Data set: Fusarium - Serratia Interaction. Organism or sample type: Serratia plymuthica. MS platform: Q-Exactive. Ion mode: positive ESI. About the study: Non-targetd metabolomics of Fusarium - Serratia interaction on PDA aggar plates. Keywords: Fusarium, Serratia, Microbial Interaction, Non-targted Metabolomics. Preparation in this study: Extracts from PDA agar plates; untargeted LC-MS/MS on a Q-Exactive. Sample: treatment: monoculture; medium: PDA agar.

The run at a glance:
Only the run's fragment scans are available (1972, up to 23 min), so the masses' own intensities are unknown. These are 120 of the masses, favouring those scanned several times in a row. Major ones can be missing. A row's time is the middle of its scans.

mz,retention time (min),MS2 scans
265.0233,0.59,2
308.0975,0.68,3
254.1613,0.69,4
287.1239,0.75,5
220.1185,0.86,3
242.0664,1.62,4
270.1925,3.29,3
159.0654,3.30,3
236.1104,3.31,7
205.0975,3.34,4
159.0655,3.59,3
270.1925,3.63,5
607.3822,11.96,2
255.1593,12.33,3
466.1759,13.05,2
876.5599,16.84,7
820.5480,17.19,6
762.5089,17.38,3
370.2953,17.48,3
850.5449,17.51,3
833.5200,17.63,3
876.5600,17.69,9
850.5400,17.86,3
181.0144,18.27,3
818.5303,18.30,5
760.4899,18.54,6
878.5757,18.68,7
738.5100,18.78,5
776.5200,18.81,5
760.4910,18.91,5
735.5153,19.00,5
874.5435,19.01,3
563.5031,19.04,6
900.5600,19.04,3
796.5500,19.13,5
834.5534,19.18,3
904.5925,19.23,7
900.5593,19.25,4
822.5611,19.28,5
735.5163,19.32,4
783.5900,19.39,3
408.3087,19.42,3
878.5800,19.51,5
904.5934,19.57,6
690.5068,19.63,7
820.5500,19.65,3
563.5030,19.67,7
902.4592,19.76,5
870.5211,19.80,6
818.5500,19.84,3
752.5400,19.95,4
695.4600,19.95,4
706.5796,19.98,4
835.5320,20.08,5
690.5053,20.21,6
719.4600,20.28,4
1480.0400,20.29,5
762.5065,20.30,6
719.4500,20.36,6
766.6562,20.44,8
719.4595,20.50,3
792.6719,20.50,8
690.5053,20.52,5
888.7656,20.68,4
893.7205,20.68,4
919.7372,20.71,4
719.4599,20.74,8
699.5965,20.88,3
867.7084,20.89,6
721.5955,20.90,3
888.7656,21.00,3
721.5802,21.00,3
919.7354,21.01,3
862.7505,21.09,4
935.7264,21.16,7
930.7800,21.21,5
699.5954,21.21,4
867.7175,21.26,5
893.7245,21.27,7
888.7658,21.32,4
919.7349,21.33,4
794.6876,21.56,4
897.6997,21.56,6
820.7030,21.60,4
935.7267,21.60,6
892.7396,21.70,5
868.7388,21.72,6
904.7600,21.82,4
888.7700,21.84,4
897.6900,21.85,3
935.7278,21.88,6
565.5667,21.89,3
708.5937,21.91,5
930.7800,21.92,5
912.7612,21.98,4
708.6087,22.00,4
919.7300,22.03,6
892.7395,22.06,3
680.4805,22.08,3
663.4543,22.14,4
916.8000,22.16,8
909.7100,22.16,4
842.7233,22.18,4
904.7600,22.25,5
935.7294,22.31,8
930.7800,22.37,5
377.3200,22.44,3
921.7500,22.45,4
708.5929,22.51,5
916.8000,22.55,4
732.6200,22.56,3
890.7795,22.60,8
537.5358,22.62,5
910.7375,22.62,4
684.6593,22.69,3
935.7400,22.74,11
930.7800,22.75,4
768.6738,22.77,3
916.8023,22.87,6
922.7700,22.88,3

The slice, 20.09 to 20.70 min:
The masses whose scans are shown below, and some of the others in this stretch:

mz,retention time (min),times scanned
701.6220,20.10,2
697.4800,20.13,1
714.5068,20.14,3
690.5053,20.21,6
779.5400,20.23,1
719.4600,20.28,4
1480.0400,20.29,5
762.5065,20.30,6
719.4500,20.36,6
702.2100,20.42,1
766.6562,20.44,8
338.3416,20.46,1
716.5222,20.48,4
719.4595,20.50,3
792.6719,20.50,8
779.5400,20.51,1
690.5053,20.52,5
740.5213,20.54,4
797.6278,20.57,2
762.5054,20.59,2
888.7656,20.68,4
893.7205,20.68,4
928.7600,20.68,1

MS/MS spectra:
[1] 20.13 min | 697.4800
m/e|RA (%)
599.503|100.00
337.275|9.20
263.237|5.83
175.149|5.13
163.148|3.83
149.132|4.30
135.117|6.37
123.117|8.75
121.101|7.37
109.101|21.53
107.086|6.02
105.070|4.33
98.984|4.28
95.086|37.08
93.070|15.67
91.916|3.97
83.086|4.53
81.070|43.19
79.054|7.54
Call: Likely formula C39H69O8P ([M+H]+, ion C39H70O8P+). Confidence 0.95. Class: Glycerophospholipids.
Peaks: m/z 599.503 C39H67O4+ (H3PO4 lost); m/z 337.275 C21H37O3+; m/z 263.237 C18H31O+; m/z 175.149 C13H19+; m/z 149.132 C11H17+; m/z 135.117 C10H15+; m/z 123.117 C9H15+; m/z 121.101 C9H13+; m/z 109.101 C8H13+; m/z 107.086 C8H11+; m/z 105.070 C8H9+; m/z 98.984 H4O4P+; m/z 95.086 C7H11+; m/z 93.070 C7H9+; m/z 83.086 C6H11+; m/z 81.070 C6H9+; m/z 79.054 C6H7+

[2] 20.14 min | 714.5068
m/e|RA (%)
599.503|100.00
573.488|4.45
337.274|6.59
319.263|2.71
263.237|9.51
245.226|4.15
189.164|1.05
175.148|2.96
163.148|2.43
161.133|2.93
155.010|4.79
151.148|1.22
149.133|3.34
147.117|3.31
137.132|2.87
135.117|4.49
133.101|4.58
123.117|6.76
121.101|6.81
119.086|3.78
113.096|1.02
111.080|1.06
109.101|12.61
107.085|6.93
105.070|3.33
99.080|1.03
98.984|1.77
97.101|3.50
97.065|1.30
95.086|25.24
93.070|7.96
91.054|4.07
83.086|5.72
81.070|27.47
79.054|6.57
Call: The ion is C39H73NO8P+. Confidence 0.96. Class: Glycerophospholipids.
Peaks: m/z 573.488 C37H65O4+ (C2H8NO4P lost); m/z 337.274 C21H37O3+; m/z 263.237 C18H31O+; m/z 245.226 C18H29+; m/z 155.010 C3H8O5P+; m/z 135.117 C10H15+; m/z 133.101 C10H13+; m/z 123.117 C9H15+; m/z 121.101 C9H13+; m/z 109.101 C8H13+; m/z 107.085 C8H11+; m/z 95.086 C7H11+; m/z 93.070 C7H9+; m/z 91.054 C7H7+; m/z 83.086 C6H11+; m/z 81.070 C6H9+; m/z 79.054 C6H7+

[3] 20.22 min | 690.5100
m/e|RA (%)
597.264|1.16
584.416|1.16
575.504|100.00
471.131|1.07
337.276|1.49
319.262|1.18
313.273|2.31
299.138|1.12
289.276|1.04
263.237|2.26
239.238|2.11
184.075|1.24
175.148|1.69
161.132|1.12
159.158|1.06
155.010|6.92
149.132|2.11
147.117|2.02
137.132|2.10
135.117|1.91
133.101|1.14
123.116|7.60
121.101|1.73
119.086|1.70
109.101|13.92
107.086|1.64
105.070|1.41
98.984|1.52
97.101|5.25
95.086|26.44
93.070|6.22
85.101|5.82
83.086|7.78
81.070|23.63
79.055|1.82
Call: The ion is C37H73NO8P+. Confidence 1.00. Class: Glycerophospholipids.
Peaks: m/z 155.010 C3H8O5P+; m/z 123.116 C9H15+; m/z 109.101 C8H13+; m/z 97.101 C7H13+; m/z 95.086 C7H11+; m/z 93.070 C7H9+; m/z 85.101 C6H13+; m/z 83.086 C6H11+; m/z 81.070 C6H9+

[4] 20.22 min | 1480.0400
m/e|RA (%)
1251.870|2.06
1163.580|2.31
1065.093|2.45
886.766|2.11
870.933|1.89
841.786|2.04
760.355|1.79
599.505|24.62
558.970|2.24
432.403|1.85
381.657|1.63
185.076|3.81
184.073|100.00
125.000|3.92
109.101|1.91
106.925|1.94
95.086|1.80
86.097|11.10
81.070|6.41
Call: Probably PE 36:4, C41H74NO8P, as [2M+H]+. Another ion of the same compound would help confirm this. Confidence 0.87.
Peaks: m/z 184.073 C5H15NO4P+; m/z 86.097 C5H12N+; m/z 81.070 C6H9+

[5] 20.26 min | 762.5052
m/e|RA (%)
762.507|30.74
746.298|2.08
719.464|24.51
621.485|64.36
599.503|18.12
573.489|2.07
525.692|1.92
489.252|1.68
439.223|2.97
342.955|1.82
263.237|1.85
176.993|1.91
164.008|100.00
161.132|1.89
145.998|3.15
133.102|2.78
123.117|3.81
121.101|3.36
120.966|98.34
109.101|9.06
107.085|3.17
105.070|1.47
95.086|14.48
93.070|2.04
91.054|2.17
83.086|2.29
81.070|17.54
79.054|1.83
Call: Likely formula C41H74NO8P ([M+Na]+, ion C41H74NNaO8P+). Confidence 0.93. Class: Glycerophospholipids.
Peaks: m/z 762.507 C41H74NNaO8P+ (precursor); m/z 719.464 C39H69NaO8P+ (C2H5N lost); m/z 621.485 C39H66NaO4+ (C2H8NO4P lost); m/z 164.008 C2H8NNaO4P+; m/z 109.101 C8H13+; m/z 95.086 C7H11+; m/z 81.070 C6H9+

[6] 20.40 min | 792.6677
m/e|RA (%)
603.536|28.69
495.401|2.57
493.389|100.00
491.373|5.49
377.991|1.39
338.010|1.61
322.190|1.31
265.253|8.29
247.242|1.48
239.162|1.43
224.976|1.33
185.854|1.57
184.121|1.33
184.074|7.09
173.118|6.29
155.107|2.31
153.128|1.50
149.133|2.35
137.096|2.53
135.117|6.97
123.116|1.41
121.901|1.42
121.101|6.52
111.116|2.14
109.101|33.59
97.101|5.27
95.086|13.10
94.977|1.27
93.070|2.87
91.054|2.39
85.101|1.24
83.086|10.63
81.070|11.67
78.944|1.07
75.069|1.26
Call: Likely formula C48H86O7 ([M+NH4]+, ion C48H90NO7+). Confidence 0.96. Class: Glycerolipids.
Peaks: m/z 603.536 C39H71O4+ (C9H19NO3 lost); m/z 493.389 C30H53O5+; m/z 491.373 C30H51O5+; m/z 265.253 C18H33O+; m/z 173.118 C9H17O3+; m/z 135.117 C10H15+; m/z 121.101 C9H13+; m/z 109.101 C8H13+; m/z 97.101 C7H13+; m/z 95.086 C7H11+; m/z 83.086 C6H11+; m/z 81.070 C6H9+

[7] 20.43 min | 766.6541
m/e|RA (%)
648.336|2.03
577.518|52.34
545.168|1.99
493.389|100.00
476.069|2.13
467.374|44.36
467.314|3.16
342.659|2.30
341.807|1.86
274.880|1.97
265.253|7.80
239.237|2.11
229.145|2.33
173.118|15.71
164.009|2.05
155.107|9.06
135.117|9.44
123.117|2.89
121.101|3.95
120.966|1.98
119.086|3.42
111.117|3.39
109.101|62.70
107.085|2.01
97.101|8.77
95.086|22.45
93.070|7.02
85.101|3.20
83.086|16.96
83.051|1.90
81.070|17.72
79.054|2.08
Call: Best ion formula, uncertain: C46H88NO7+.
Peaks: m/z 577.518 C37H69O4+ (C9H19NO3 lost); m/z 493.389 C30H53O5+; m/z 467.374 C28H51O5+; m/z 265.253 C18H33O+; m/z 173.118 C9H17O3+; m/z 155.107 C9H15O2+; m/z 135.117 C10H15+; m/z 109.101 C8H13+; m/z 97.101 C7H13+; m/z 95.086 C7H11+; m/z 93.070 C7H9+; m/z 83.086 C6H11+; m/z 81.070 C6H9+

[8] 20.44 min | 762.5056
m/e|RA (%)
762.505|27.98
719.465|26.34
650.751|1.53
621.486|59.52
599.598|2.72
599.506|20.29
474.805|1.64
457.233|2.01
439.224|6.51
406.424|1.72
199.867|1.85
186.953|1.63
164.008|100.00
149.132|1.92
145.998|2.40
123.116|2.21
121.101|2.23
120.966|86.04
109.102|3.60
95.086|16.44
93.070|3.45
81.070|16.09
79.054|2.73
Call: Likely formula C41H74NO8P ([M+Na]+, ion C41H74NNaO8P+). Confidence 0.93. Class: Glycerophospholipids.
Peaks: m/z 762.505 C41H74NNaO8P+ (precursor); m/z 719.465 C39H69NaO8P+ (C2H5N lost); m/z 599.506 C39H67O4+ (C2H7NNaO4P lost); m/z 164.008 C2H8NNaO4P+; m/z 95.086 C7H11+; m/z 81.070 C6H9+

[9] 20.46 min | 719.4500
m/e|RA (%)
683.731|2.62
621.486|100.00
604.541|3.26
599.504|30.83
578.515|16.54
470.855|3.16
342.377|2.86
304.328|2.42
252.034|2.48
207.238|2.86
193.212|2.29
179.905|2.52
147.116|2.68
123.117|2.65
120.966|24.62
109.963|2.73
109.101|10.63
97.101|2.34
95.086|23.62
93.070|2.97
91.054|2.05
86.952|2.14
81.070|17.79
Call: Small ions: 109.101 C8H13+, 95.086 C7H11+, 81.070 C6H9+.

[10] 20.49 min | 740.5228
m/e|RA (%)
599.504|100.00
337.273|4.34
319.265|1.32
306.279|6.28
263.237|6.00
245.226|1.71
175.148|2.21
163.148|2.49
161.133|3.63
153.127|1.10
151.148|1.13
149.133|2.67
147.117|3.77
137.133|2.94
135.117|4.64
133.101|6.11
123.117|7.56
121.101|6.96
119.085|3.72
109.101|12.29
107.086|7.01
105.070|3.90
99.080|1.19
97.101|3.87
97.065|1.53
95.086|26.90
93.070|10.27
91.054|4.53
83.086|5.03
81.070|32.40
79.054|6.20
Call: [M+H]+ of PE 36:4, C41H74NO8P (rule-based lipid annotation). Only the total of carbons and double bonds is known.
Peaks: m/z 599.504 C39H67O4+ (C2H8NO4P lost); m/z 337.273 C21H37O3+; m/z 306.279 C20H36NO+; m/z 263.237 C18H31O+; m/z 135.117 C10H15+; m/z 133.101 C10H13+; m/z 123.117 C9H15+; m/z 121.101 C9H13+; m/z 109.101 C8H13+; m/z 107.086 C8H11+; m/z 95.086 C7H11+; m/z 93.070 C7H9+; m/z 91.054 C7H7+; m/z 83.086 C6H11+; m/z 81.070 C6H9+; m/z 79.054 C6H7+

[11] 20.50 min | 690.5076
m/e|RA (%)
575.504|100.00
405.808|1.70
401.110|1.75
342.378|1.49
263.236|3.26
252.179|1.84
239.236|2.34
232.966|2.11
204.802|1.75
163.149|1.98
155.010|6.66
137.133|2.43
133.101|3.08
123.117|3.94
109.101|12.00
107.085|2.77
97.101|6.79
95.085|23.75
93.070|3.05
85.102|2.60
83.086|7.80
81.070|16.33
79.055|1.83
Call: The ion is C37H73NO8P+. Confidence 1.00. Class: Glycerophospholipids.
Peaks: m/z 155.010 C3H8O5P+; m/z 109.101 C8H13+; m/z 97.101 C7H13+; m/z 95.085 C7H11+; m/z 83.086 C6H11+; m/z 81.070 C6H9+

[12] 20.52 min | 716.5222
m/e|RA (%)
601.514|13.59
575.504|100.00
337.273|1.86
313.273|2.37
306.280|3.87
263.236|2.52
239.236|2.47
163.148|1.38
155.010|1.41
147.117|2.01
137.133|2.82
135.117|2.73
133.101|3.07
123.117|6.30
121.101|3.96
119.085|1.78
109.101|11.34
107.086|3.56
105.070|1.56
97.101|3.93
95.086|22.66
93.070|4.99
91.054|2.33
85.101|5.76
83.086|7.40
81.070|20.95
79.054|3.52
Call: Fragments are those of a phosphatidylethanolamine. Mass fits PE 34:2, C39H74NO8P, as [M+H]+.
Peaks: m/z 575.504 C37H67O4+ (C2H8NO4P lost); m/z 123.117 C9H15+; m/z 109.101 C8H13+; m/z 95.086 C7H11+; m/z 93.070 C7H9+; m/z 85.101 C6H13+; m/z 83.086 C6H11+; m/z 81.070 C6H9+

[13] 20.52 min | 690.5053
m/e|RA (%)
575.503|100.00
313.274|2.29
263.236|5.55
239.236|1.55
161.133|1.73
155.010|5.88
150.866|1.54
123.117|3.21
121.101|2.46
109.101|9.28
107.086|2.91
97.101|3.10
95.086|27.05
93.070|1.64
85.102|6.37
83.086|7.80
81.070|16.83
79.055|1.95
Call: The ion is C37H73NO8P+. Confidence 1.00. Class: Glycerophospholipids.
Peaks: m/z 263.236 C18H31O+; m/z 155.010 C3H8O5P+; m/z 109.101 C8H13+; m/z 95.086 C7H11+; m/z 85.102 C6H13+; m/z 83.086 C6H11+; m/z 81.070 C6H9+

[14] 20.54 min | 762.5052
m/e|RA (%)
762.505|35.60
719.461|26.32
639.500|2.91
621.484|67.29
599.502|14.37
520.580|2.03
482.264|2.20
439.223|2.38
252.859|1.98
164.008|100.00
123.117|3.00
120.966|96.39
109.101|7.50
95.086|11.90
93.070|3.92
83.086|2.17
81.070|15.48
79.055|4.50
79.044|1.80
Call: Likely formula C41H74NO8P ([M+Na]+, ion C41H74NNaO8P+). Confidence 0.93.
Peaks: m/z 762.505 C41H74NNaO8P+ (precursor); m/z 719.461 C39H69NaO8P+ (C2H5N lost); m/z 621.484 C39H66NaO4+ (C2H8NO4P lost); m/z 164.008 C2H8NNaO4P+; m/z 109.101 C8H13+; m/z 95.086 C7H11+; m/z 81.070 C6H9+; m/z 79.055 C6H7+

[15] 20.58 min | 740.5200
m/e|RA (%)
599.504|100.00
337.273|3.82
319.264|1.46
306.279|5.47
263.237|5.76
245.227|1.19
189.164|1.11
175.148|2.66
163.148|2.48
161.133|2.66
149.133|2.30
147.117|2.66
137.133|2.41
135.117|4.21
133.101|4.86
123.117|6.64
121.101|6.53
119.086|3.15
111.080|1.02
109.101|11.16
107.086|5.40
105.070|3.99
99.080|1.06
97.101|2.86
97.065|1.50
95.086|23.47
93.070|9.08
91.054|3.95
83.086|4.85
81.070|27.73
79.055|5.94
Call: PE 36:4, C41H74NO8P, [M+H]+; phosphatidylethanolamine by its class-specific fragments.
Peaks: m/z 599.504 C39H67O4+ (C2H8NO4P lost); m/z 306.279 C20H36NO+; m/z 263.237 C18H31O+; m/z 135.117 C10H15+; m/z 133.101 C10H13+; m/z 123.117 C9H15+; m/z 121.101 C9H13+; m/z 109.101 C8H13+; m/z 107.086 C8H11+; m/z 95.086 C7H11+; m/z 93.070 C7H9+; m/z 83.086 C6H11+; m/z 81.070 C6H9+; m/z 79.055 C6H7+

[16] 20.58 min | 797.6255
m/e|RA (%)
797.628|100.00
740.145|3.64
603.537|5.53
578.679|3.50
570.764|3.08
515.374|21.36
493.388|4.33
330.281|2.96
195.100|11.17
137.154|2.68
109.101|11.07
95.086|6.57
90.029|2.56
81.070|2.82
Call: Appears at about the same time as scan 6, and the two masses fit one molecule, C48H86O7, as [M+NH4]+ there and [M+Na]+ here. The ion is then C48H86NaO7+.
Peaks: m/z 797.628 C48H86NaO7+ (precursor); m/z 603.537 C39H71O4+ (C9H15NaO3 lost); m/z 515.374 C32H51O5+; m/z 195.100 C9H16NaO3+; m/z 109.101 C8H13+; m/z 95.086 C7H11+; m/z 81.070 C6H9+

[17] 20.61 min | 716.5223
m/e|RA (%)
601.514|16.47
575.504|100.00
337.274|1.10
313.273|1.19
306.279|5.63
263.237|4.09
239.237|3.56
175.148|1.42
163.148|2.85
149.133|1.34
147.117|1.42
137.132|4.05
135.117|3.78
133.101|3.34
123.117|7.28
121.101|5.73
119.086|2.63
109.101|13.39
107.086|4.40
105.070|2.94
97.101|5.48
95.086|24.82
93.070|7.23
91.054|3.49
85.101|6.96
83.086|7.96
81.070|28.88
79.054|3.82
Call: Level 3: PE 34:2 | C39H74NO8P | [M+H]+.
Peaks: m/z 575.504 C37H67O4+ (C2H8NO4P lost); m/z 306.279 C20H36NO+; m/z 263.237 C18H31O+; m/z 137.132 C10H17+; m/z 123.117 C9H15+; m/z 121.101 C9H13+; m/z 109.101 C8H13+; m/z 107.086 C8H11+; m/z 97.101 C7H13+; m/z 95.086 C7H11+; m/z 93.070 C7H9+; m/z 85.101 C6H13+; m/z 83.086 C6H11+; m/z 81.070 C6H9+

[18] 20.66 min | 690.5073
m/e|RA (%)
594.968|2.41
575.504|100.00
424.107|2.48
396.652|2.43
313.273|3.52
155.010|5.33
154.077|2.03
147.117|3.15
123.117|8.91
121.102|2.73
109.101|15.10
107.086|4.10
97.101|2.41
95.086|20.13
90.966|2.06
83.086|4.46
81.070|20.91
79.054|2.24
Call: The ion is C37H73NO8P+. Confidence 1.00. Class: Glycerophospholipids.
Peaks: m/z 155.010 C3H8O5P+; m/z 123.117 C9H15+; m/z 109.101 C8H13+; m/z 107.086 C8H11+; m/z 95.086 C7H11+; m/z 83.086 C6H11+; m/z 81.070 C6H9+

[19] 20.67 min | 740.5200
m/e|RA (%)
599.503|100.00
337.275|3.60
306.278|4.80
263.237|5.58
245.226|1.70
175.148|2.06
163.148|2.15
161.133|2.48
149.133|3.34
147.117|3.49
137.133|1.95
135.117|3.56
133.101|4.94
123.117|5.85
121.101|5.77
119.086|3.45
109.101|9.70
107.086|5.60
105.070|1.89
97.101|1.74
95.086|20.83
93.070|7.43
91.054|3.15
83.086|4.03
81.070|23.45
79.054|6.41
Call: Lipid: PE 36:4 (C41H74NO8P, [M+H]+).
Peaks: m/z 599.503 C39H67O4+ (C2H8NO4P lost); m/z 306.278 C20H36NO+; m/z 263.237 C18H31O+; m/z 133.101 C10H13+; m/z 123.117 C9H15+; m/z 121.101 C9H13+; m/z 109.101 C8H13+; m/z 107.086 C8H11+; m/z 95.086 C7H11+; m/z 93.070 C7H9+; m/z 83.086 C6H11+; m/z 81.070 C6H9+; m/z 79.054 C6H7+

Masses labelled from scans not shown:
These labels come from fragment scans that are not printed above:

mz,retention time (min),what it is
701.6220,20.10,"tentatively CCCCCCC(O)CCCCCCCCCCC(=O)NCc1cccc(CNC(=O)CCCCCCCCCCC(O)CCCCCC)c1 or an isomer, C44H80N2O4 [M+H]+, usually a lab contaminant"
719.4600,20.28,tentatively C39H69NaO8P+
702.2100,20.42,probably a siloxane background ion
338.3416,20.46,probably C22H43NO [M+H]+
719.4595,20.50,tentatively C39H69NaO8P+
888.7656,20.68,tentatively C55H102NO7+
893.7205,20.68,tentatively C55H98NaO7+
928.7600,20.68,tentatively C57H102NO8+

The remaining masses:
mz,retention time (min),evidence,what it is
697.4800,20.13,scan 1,probably C39H69O8P [M+H]+
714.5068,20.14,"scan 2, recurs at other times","C39H73NO8P+ (perhaps background, or a peak's tail)"
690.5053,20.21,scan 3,C37H73NO8P+
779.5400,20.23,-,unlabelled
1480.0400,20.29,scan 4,"likely PE 36:4, C41H74NO8P [2M+H]+"
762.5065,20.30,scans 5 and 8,probably C41H74NO8P [M+Na]+
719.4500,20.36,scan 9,unlabelled
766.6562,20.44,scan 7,tentatively C46H88NO7+
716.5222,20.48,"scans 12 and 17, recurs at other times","PE 34:2, C39H74NO8P [M+H]+ (perhaps background, or a peak's tail)"
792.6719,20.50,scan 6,probably C48H86O7 [M+NH4]+
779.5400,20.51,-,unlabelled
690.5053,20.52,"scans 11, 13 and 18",C37H73NO8P+
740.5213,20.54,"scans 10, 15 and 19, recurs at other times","PE 36:4, C41H74NO8P [M+H]+ (perhaps background, or a peak's tail)"
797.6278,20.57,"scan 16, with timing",probably [M+Na]+ of the molecule that gives 792.6719 (C48H86O7)
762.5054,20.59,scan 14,probably C41H74NO8P [M+Na]+

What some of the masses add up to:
- At 20.50 min, 2 masses probably come from one molecule, C48H86O7: 792.6719 [M+NH4]+ and 797.6278 [M+Na]+.